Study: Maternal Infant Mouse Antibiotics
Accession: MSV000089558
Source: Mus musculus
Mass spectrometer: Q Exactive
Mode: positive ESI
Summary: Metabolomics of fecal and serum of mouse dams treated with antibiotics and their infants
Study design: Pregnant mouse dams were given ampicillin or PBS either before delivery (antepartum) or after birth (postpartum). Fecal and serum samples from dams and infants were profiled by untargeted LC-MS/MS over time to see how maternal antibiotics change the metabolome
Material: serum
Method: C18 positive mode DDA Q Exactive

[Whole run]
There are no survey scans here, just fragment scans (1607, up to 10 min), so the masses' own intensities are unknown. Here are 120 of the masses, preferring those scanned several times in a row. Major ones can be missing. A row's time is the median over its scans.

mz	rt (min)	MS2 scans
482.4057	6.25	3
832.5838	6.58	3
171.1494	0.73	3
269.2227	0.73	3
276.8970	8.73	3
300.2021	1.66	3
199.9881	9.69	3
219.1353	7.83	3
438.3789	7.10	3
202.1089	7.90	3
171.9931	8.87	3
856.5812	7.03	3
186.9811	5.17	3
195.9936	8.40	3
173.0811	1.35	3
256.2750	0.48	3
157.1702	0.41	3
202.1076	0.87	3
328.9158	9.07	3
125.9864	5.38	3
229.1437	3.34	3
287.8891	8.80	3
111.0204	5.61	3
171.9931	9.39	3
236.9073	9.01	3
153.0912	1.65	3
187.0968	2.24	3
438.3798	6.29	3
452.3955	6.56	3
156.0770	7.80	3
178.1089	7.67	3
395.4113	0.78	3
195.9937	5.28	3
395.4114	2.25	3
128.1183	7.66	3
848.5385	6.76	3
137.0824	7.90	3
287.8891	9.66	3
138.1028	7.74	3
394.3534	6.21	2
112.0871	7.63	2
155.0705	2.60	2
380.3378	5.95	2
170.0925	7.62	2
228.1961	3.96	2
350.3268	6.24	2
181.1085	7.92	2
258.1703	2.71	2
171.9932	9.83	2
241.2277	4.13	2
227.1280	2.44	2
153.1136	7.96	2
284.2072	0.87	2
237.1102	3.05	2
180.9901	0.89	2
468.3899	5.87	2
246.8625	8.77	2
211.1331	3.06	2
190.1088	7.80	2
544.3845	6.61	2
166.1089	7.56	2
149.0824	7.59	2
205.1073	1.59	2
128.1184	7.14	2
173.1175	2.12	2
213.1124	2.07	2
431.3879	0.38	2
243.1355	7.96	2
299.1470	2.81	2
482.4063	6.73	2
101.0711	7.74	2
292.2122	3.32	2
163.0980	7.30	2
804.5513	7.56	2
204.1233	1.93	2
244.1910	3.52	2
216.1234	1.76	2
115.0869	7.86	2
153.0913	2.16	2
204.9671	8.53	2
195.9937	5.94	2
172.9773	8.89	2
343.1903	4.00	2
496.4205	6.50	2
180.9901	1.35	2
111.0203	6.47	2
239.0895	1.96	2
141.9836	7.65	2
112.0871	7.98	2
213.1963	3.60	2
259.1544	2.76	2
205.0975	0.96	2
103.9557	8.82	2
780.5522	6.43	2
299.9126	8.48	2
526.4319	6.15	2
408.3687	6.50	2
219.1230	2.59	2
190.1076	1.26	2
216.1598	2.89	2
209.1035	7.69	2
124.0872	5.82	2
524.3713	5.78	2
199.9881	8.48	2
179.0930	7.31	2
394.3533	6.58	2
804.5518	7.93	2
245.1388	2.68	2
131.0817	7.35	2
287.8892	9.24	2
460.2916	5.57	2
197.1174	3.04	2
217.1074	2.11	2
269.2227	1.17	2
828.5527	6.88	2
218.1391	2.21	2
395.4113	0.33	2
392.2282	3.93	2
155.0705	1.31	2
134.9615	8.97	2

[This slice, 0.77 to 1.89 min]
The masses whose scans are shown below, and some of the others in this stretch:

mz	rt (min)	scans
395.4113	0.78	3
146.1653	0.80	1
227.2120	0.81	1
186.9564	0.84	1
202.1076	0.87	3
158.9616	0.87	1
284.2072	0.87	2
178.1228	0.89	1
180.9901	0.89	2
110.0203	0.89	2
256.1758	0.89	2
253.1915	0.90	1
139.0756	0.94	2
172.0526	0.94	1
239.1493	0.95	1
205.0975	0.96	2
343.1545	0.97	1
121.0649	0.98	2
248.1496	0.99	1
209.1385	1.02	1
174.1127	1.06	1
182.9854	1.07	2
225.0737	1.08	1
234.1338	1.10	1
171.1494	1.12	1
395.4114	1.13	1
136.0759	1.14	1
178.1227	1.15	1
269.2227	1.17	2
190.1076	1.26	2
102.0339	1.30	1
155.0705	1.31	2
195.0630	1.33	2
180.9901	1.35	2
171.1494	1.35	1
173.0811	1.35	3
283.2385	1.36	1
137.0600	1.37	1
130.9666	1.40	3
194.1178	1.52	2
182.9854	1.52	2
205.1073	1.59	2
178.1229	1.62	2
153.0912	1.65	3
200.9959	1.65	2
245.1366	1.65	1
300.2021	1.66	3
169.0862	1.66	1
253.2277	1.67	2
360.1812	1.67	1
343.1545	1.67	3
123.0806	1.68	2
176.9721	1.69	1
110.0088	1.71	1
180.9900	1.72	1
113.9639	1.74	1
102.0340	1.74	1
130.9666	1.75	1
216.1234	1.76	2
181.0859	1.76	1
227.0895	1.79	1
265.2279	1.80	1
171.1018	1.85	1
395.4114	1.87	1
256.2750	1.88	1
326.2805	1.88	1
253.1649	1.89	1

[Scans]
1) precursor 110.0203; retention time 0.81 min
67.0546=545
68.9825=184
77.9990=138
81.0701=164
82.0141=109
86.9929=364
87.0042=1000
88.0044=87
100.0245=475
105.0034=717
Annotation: Reads as inorganic or metal-containing ion. (p = 0.65)

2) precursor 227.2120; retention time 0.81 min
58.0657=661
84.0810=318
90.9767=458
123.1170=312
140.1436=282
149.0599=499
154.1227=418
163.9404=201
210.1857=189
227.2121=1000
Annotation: Ion C13H27N2O+, likely [M+H]+ of C13H26N2O; structure open. (p = 0.81).
Fragment ions:
227.2121 precursor
210.1857 C13H24NO+ (NH3 lost)
154.1227 C9H16NO+ (C4H11N lost)
140.1436 C9H18N+ (C4H9NO lost)
123.1170 C9H15+
84.0810 C5H10N+
58.0657 C3H8N+
Ranked candidates for C13H26N2O [M+H]+:
N-(2,2,6,6-tetramethylpiperidin-4-yl)butanamide, CCCC(=O)NC1CC(C)(C)NC(C)(C)C1, p=0.32
2-methyl-N-(2,2,6,6-tetramethylpiperidin-4-yl)propanamide, CC(C)C(=O)NC1CC(C)(C)NC(C)(C)C1, p=0.06
other, p=0.62

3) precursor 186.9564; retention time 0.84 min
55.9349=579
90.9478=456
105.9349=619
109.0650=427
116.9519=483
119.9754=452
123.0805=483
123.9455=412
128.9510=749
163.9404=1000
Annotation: Reads as inorganic or metal-containing ion. (p = 0.80)

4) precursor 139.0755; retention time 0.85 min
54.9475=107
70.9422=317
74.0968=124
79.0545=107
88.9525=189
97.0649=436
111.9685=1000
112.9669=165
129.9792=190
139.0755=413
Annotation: Ion formula probably C8H11O2+. Some main peaks are unassigned, so the spectrum may be mixed.

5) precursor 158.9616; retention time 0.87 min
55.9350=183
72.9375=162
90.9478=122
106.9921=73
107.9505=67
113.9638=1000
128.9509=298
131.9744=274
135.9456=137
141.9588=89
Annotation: Reads as salt cluster ion. (p = 0.80)

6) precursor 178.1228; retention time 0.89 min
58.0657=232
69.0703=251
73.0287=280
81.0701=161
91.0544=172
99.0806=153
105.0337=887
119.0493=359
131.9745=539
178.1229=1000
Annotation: Ion formula probably C11H16NO+. (p = 0.66).
Fragment ions:
178.1229 precursor
119.0493 C8H7O+ (C3H9N lost)
105.0337 C7H5O+ (C4H11N lost)
99.0806 C6H11O+ (C5H5N lost)
91.0544 C7H7+ (C4H9NO lost)
81.0701 C6H9+ (C5H7NO lost)
69.0703 C5H9+
58.0657 C3H8N+
Ranked candidates for C11H16NO [M]+:
trimethyl(phenacyl)azanium, C[N+](C)(C)CC(=O)c1ccccc1, p=0.10
other, p=0.90

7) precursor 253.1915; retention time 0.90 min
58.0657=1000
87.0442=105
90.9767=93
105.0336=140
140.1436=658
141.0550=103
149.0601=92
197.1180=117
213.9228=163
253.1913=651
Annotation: Small ions: 140.1436 C9H18N+, 87.0442 C4H7O2+, 58.0657 C3H8N+. Formula candidates: C14H25N2O2+ 0.31. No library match.

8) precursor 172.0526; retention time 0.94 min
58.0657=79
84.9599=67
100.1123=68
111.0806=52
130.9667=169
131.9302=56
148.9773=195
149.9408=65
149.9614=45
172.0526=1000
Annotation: Small ions: 111.0806 C7H11O+, 58.0657 C3H8N+. No confident formula. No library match.

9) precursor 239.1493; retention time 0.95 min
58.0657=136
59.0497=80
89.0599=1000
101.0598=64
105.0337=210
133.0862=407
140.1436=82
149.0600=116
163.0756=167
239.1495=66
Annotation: [M+H]+ of C10H22O6; best candidate, uncertain: pentaethylene glycol, OCCOCCOCCOCCOCCO. (p = 0.63).
Fragment ions:
239.1495 precursor
133.0862 C6H13O3+
105.0337 C7H5O+
101.0598 C5H9O2+
89.0599 C4H9O2+
59.0497 C3H7O+
Ranked candidates for C10H22O6 [M+H]+:
pentaethylene glycol, OCCOCCOCCOCCOCCO, p=0.63
other, p=0.37

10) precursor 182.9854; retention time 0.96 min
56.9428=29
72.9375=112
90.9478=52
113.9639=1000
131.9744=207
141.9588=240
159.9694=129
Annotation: Reads as inorganic or metal-containing ion. (p = 0.80)

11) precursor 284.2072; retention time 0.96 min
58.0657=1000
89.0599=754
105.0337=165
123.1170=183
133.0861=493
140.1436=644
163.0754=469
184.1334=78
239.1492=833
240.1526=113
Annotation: Composition C12H30NO6+; not identified further. This scan alone may not settle the call. (p = 0.96).
Fragment ions:
239.1492 C10H23O6+ (C2H7N lost)
184.1334 C10H18NO2+
133.0861 C6H13O3+
123.1170 C9H15+
105.0337 C7H5O+
89.0599 C4H9O2+

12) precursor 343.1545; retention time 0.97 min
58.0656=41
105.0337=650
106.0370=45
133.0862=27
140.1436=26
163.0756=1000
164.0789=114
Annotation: [M+H]+ of C20H22O5; best candidate, uncertain: Di(propylene glycol) dibenzoate, CC(COCC(C)OC(=O)c1ccccc1)OC(=O)c1ccccc1. (p = 0.61). Class: Benzene and substituted derivatives.
Fragment ions:
163.0756 C10H11O2+
105.0337 C7H5O+
Ranked candidates for C20H22O5 [M+H]+:
Di(propylene glycol) dibenzoate, CC(COCC(C)OC(=O)c1ccccc1)OC(=O)c1ccccc1, p=0.61
2-(2-benzoyloxypropoxy)propyl benzoate, CC(COC(=O)c1ccccc1)OCC(C)OC(=O)c1ccccc1, p=0.11
3-(3-benzoyloxypropoxy)propyl benzoate, O=C(OCCCOCCCOC(=O)c1ccccc1)c1ccccc1, p=0.10
2-(1-benzoyloxypropan-2-yloxy)propyl benzoate, CC(COC(=O)c1ccccc1)OC(C)COC(=O)c1ccccc1, p=0.09
other, p=0.09

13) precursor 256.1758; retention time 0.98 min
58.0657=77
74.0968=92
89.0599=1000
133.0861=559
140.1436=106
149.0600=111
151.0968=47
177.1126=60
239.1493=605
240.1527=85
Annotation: Comes out with scan 9, and the two masses fit one molecule, C10H22O6, as [M+H]+ there and [M+NH4]+ here. Likely pentaethylene glycol, OCCOCCOCCOCCOCCO (C10H22O6, [M+NH4]+). (p = 0.89). Class: Organooxygen compounds.
Fragment ions:
239.1493 C10H23O6+ (NH3 lost)
177.1126 C8H17O4+ (piece *CCOCCOCCOCCO)
151.0968 C6H15O4+ (piece *OCCOCCOCCO)
133.0861 C6H13O3+ (piece *CCOCCOCCO)
89.0599 C4H9O2+ (piece *CCOCCO)
Ranked candidates for C10H22O6 [M+NH4]+:
pentaethylene glycol, OCCOCCOCCOCCOCCO, p=0.89
other, p=0.11

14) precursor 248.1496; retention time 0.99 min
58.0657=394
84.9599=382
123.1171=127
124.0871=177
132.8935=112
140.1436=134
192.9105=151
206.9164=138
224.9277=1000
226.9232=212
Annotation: Ion formula probably C11H22NO5+. This scan alone may not settle the call. Some main peaks are unassigned, so the spectrum may be mixed.

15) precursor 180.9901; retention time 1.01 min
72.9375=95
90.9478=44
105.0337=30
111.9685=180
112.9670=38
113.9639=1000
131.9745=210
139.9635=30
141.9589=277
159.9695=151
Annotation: Reads as inorganic or metal-containing ion. (p = 0.80)

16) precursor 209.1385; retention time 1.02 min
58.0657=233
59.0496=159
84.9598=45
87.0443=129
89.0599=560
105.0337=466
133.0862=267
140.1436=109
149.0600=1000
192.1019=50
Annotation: Composition C9H21O5+; not identified further.

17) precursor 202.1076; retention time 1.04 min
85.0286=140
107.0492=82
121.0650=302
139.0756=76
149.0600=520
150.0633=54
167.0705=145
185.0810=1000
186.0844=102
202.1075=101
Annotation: Composition C9H16NO4+; not identified further. (p = 1.00).
Fragment ions:
202.1075 precursor
185.0810 C9H13O4+ (NH3 lost)
167.0705 C9H11O3+ (H2O + NH3 lost)
149.0600 C9H9O2+ (2 H2O + NH3 lost)
139.0756 C8H11O2+ (CH5NO2 lost)
121.0650 C8H9O+
107.0492 C7H7O+
85.0286 C4H5O2+

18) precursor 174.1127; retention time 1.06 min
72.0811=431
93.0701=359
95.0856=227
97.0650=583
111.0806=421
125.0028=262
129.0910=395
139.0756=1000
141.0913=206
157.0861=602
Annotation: Composition C8H16NO3+; not identified further. (p = 1.00).
Fragment ions:
157.0861 C8H13O3+ (NH3 lost)
139.0756 C8H11O2+ (H2O + NH3 lost)
129.0910 C7H13O2+ (CH3NO lost)
111.0806 C7H11O+ (CH5NO2 lost)
97.0650 C6H9O+ (C2H7NO2 lost)
95.0856 C7H11+ (CH5NO3 lost)
93.0701 C7H9+

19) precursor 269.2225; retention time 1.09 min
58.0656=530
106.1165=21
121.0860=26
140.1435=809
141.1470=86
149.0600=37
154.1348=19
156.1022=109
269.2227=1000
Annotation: Ion C15H29N2O2+, likely [M+H]+ of C15H28N2O2; structure open. (p = 0.86).
Fragment ions:
269.2227 precursor
156.1022 C8H14NO2+
140.1435 C9H18N+
58.0656 C3H8N+
Ranked candidates for C15H28N2O2 [M+H]+:
CC1(C)CC(NC2(C(=O)O)CCCC2)CC(C)(C)N1 (in silico), p=0.06
CCOC(=O)C=C(C)NC1CC(C)(C)NC(C)(C)C1, p=0.04
other, p=0.90

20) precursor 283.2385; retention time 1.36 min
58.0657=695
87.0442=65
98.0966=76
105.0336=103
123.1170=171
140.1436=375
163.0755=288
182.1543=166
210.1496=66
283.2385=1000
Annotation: Small ions: 140.1436 C9H18N+, 123.1170 C9H15+, 98.0966 C6H12N+, 87.0442 C4H7O2+. No confident formula. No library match.

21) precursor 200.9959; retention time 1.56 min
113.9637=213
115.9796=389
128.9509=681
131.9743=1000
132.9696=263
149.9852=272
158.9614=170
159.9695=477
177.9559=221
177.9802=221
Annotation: Reads as inorganic or metal-containing ion. (p = 0.80)

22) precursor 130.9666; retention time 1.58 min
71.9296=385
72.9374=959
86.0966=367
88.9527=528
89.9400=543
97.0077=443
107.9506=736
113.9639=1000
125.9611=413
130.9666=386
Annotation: Likely iron adduct ion: FeC2H5NO2+. (p = 0.97)

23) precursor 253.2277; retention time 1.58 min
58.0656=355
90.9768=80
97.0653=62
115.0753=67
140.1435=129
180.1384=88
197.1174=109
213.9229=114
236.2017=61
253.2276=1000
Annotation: Ion C15H29N2O+, likely [M+H]+ of C15H28N2O; structure open. (p = 0.72).
Fragment ions:
253.2276 precursor
236.2017 C15H26NO+ (NH3 lost)
180.1384 C11H18NO+ (C4H11N lost)
140.1435 C9H18N+
97.0653 C6H9O+
58.0656 C3H8N+
Ranked candidates for C15H28N2O [M+H]+:
1-(2,2,6,6-tetramethylpiperidin-4-yl)azepan-2-one, CC1(C)CC(N2CCCCCC2=O)CC(C)(C)N1, p=0.13
CC1CN(C2CC(C)(C)NC(C)(C)C2)CCC1=O, p=0.04
CC1(C)CC(NC(=O)C2CC2(C)C)CC(C)(C)N1, p=0.03
other, p=0.80

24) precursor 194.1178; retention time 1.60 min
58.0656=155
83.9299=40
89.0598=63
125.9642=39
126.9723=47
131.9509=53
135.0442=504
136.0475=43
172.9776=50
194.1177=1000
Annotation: Ion formula probably C11H16NO2+. (p = 0.66).
Fragment ions:
194.1177 precursor
135.0442 C8H7O2+ (C3H9N lost)
58.0656 C3H8N+
Ranked candidates for C11H16NO2 [M]+:
(3-carboxyphenyl)methyl-trimethylazanium, C[N+](C)(C)Cc1cccc(C(=O)O)c1, p=0.37
(4-carboxyphenyl)methyl-trimethylazanium, C[N+](C)(C)Cc1ccc(C(=O)O)cc1, p=0.05
other, p=0.58

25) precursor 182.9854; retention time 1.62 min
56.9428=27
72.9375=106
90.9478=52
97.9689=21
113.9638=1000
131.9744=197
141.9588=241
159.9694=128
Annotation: Reads as inorganic or metal-containing ion. (p = 0.80)

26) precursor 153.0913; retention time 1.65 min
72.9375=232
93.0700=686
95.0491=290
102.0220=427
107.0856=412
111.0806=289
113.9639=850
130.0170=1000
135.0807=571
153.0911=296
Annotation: Ion C9H13O2+, likely [M+H]+ of C9H12O2; structure open. Some main peaks are unassigned, so the spectrum may be mixed.

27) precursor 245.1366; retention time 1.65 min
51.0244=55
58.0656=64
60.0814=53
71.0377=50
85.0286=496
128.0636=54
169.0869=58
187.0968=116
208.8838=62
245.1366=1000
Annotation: Small ions: 85.0286 C4H5O2+, 58.0656 C3H8N+. Often a marker: 85.0286 (the acylcarnitine marker); isomers are possible. No confident formula. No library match.

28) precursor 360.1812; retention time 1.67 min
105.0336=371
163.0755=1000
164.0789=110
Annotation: [M+NH4]+ of C20H22O5; best candidate, uncertain: Di(propylene glycol) dibenzoate, CC(COCC(C)OC(=O)c1ccccc1)OC(=O)c1ccccc1. (p = 0.63).
Fragment ions:
163.0755 C10H11O2+
105.0336 C7H5O+
Ranked candidates for C20H22O5 [M+NH4]+:
Di(propylene glycol) dibenzoate, CC(COCC(C)OC(=O)c1ccccc1)OC(=O)c1ccccc1, p=0.63
2-(2-benzoyloxypropoxy)propyl benzoate, CC(COC(=O)c1ccccc1)OCC(C)OC(=O)c1ccccc1, p=0.14
2-(1-benzoyloxypropan-2-yloxy)propyl benzoate, CC(COC(=O)c1ccccc1)OC(C)COC(=O)c1ccccc1, p=0.06
3-(3-benzoyloxypropoxy)propyl benzoate, O=C(OCCCOCCCOC(=O)c1ccccc1)c1ccccc1, p=0.04
other, p=0.13

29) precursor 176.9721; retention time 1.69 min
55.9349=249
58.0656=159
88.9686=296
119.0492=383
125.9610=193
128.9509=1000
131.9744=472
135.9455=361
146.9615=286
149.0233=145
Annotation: Reads as inorganic or metal-containing ion. (p = 0.80)

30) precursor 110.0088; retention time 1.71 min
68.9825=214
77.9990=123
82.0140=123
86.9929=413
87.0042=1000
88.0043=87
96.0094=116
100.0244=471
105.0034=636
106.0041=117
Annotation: Likely magnesium adduct ion: MgC3H4NO2+. (p = 0.96)

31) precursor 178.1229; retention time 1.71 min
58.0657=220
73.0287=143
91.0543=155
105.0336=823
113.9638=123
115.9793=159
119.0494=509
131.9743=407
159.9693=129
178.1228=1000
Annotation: Ion formula probably C11H16NO+. (p = 0.66).
Fragment ions:
178.1228 precursor
119.0494 C8H7O+ (C3H9N lost)
105.0336 C7H5O+ (C4H11N lost)
91.0543 C7H7+ (C4H9NO lost)
58.0657 C3H8N+
Ranked candidates for C11H16NO [M]+:
trimethyl(phenacyl)azanium, C[N+](C)(C)CC(=O)c1ccccc1, p=0.10
other, p=0.90

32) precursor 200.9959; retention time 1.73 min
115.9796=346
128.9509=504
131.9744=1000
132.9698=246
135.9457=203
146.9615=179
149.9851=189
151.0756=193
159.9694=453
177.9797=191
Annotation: Reads as inorganic or metal-containing ion. (p = 0.80)

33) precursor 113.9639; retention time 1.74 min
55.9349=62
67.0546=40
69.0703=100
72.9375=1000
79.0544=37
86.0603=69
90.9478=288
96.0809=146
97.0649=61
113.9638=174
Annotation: Likely iron adduct ion: FeC2H4NO+. (p = 0.97)

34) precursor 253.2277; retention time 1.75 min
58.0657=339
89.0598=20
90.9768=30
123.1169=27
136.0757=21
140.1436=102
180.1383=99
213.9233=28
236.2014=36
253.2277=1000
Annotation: Ion C15H29N2O+, likely [M+H]+ of C15H28N2O; structure open. (p = 0.91).
Fragment ions:
253.2277 precursor
236.2014 C15H26NO+ (NH3 lost)
180.1383 C11H18NO+ (C4H11N lost)
140.1436 C9H18N+
136.0757 C8H10NO+
123.1169 C9H15+
58.0657 C3H8N+

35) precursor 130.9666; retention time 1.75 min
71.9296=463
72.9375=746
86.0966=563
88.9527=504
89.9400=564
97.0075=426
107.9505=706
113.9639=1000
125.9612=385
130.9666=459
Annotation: Likely iron adduct ion: FeC2H5NO2+. (p = 0.97)

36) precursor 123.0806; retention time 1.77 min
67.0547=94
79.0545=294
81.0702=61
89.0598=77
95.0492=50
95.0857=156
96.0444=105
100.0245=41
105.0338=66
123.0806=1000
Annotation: Ion C8H11O+, likely [M+H]+ of C8H10O; structure open. (p = 0.81).
Fragment ions:
123.0806 precursor
95.0857 C7H11+ (CO lost)
95.0492 C6H7O+ (C2H4 lost)
81.0702 C6H9+ (C2H2O lost)
79.0545 C6H7+ (C2H4O lost)
67.0547 C5H7+ (C3H4O lost)
Ranked candidates for C8H10O [M+H]+:
2-Phenylethanol, OCCc1ccccc1, p=0.06
1-Phenylethanol, CC(O)c1ccccc1, p=0.05
2-Ethylphenol, CCc1ccccc1O, p=0.05
other, p=0.84

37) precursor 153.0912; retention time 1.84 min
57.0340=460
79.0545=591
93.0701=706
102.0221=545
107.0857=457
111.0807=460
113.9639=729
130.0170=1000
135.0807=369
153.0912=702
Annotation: Ion C9H13O2+, likely [M+H]+ of C9H12O2; structure open. (p = 0.79).
Fragment ions:
153.0912 precursor
135.0807 C9H11O+ (H2O lost)
111.0807 C7H11O+ (C2H2O lost)
107.0857 C8H11+ (CH2O2 lost)
93.0701 C7H9+ (C2H4O2 lost)
79.0545 C6H7+ (C3H6O2 lost)
57.0340 C3H5O+ (C6H8O lost)

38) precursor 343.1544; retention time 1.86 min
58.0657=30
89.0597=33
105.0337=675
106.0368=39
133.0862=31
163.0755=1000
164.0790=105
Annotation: [M+H]+ of C20H22O5; best candidate, uncertain: Di(propylene glycol) dibenzoate, CC(COCC(C)OC(=O)c1ccccc1)OC(=O)c1ccccc1. (p = 0.61). Class: Benzene and substituted derivatives.
Fragment ions:
163.0755 C10H11O2+
105.0337 C7H5O+
Ranked candidates for C20H22O5 [M+H]+:
Di(propylene glycol) dibenzoate, CC(COCC(C)OC(=O)c1ccccc1)OC(=O)c1ccccc1, p=0.61
2-(2-benzoyloxypropoxy)propyl benzoate, CC(COC(=O)c1ccccc1)OCC(C)OC(=O)c1ccccc1, p=0.11
3-(3-benzoyloxypropoxy)propyl benzoate, O=C(OCCCOCCCOC(=O)c1ccccc1)c1ccccc1, p=0.10
2-(1-benzoyloxypropan-2-yloxy)propyl benzoate, CC(COC(=O)c1ccccc1)OC(C)COC(=O)c1ccccc1, p=0.09
other, p=0.09

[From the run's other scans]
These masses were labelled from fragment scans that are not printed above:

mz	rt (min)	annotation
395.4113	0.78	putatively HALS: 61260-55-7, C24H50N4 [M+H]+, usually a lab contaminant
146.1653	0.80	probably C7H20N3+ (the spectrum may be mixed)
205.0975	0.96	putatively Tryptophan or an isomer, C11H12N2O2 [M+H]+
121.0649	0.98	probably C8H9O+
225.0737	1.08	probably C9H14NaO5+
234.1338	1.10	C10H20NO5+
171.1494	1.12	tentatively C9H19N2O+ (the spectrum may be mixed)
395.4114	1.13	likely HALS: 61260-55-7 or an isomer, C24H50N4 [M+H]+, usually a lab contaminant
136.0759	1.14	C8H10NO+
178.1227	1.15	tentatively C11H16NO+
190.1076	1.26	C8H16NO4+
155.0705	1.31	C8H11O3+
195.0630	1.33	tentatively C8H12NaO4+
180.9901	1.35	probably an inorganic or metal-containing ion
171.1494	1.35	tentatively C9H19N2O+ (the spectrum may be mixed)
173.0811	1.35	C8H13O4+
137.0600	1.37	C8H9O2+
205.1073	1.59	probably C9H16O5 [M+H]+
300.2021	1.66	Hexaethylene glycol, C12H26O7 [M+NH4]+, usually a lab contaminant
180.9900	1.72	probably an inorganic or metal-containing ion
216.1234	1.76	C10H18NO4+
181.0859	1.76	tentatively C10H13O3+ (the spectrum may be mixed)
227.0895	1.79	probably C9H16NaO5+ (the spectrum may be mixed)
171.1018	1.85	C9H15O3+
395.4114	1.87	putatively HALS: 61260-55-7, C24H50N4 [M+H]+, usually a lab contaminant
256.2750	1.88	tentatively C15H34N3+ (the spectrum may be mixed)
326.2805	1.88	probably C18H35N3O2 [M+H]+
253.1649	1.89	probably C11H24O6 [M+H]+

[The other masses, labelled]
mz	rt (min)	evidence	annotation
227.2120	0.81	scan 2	probably C13H26N2O [M+H]+
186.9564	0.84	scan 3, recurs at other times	probably an inorganic or metal-containing ion (perhaps background, or a peak's tail)
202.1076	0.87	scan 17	C9H16NO4+
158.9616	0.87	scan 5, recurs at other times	probably a salt cluster ion (perhaps background, or a peak's tail)
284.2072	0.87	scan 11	probably C12H30NO6+
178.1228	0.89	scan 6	tentatively C11H16NO+
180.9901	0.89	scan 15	probably an inorganic or metal-containing ion
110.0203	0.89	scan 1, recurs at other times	probably an inorganic or metal-containing ion (perhaps background, or a peak's tail)
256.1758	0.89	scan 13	likely pentaethylene glycol, C10H22O6 [M+NH4]+, usually a lab contaminant
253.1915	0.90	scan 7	no label
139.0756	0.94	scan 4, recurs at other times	tentatively C8H11O2+ (the spectrum may be mixed) (perhaps background, or a peak's tail)
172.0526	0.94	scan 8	no label
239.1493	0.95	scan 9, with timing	probably [M+H]+ of the molecule that gives 256.1758 (likely pentaethylene glycol), usually a lab contaminant
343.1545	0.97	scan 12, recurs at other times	tentatively Di(propylene glycol) dibenzoate, C20H22O5 [M+H]+, usually a lab contaminant (perhaps background, or a peak's tail)
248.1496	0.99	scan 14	tentatively C11H22NO5+ (the spectrum may be mixed)
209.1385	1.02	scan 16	probably C9H21O5+
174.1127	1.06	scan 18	C8H16NO3+
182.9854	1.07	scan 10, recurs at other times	probably an inorganic or metal-containing ion (perhaps background, or a peak's tail)
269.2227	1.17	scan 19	probably C15H28N2O2 [M+H]+
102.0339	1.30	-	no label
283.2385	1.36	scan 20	no label
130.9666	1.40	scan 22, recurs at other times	probably an iron adduct ion (perhaps background, or a peak's tail)
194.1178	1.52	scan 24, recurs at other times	tentatively C11H16NO2+ (perhaps background, or a peak's tail)
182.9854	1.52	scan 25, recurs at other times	probably an inorganic or metal-containing ion (perhaps background, or a peak's tail)
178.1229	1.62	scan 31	tentatively C11H16NO+
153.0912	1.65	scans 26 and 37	probably C9H12O2 [M+H]+ (the spectrum may be mixed)
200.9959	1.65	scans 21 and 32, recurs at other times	probably an inorganic or metal-containing ion (perhaps background, or a peak's tail)
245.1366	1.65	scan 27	no label
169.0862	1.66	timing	probably [M+H-2H2O]+ of the molecule that gives 205.1073 (C9H16O5)
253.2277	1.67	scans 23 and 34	probably C15H28N2O [M+H]+
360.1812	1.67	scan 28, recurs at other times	tentatively Di(propylene glycol) dibenzoate, C20H22O5 [M+NH4]+, usually a lab contaminant (perhaps background, or a peak's tail)
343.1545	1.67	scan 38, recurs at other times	tentatively Di(propylene glycol) dibenzoate, C20H22O5 [M+H]+, usually a lab contaminant (perhaps background, or a peak's tail)
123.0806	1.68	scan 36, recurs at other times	probably C8H10O [M+H]+ (perhaps background, or a peak's tail)
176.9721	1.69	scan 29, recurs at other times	probably an inorganic or metal-containing ion (perhaps background, or a peak's tail)
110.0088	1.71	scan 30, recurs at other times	probably a magnesium adduct ion (perhaps background, or a peak's tail)
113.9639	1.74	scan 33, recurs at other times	probably an iron adduct ion (perhaps background, or a peak's tail)
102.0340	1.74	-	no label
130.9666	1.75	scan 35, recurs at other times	probably an iron adduct ion (perhaps background, or a peak's tail)
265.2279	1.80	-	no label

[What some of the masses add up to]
- At 0.89 min, 2 masses probably come from one molecule, likely pentaethylene glycol (C10H22O6), usually a lab contaminant: 256.1758 [M+NH4]+ and 239.1493 [M+H]+.
- At 1.59 min, 2 masses probably come from one molecule, C9H16O5: 205.1073 [M+H]+ and 169.0862 [M+H-2H2O]+.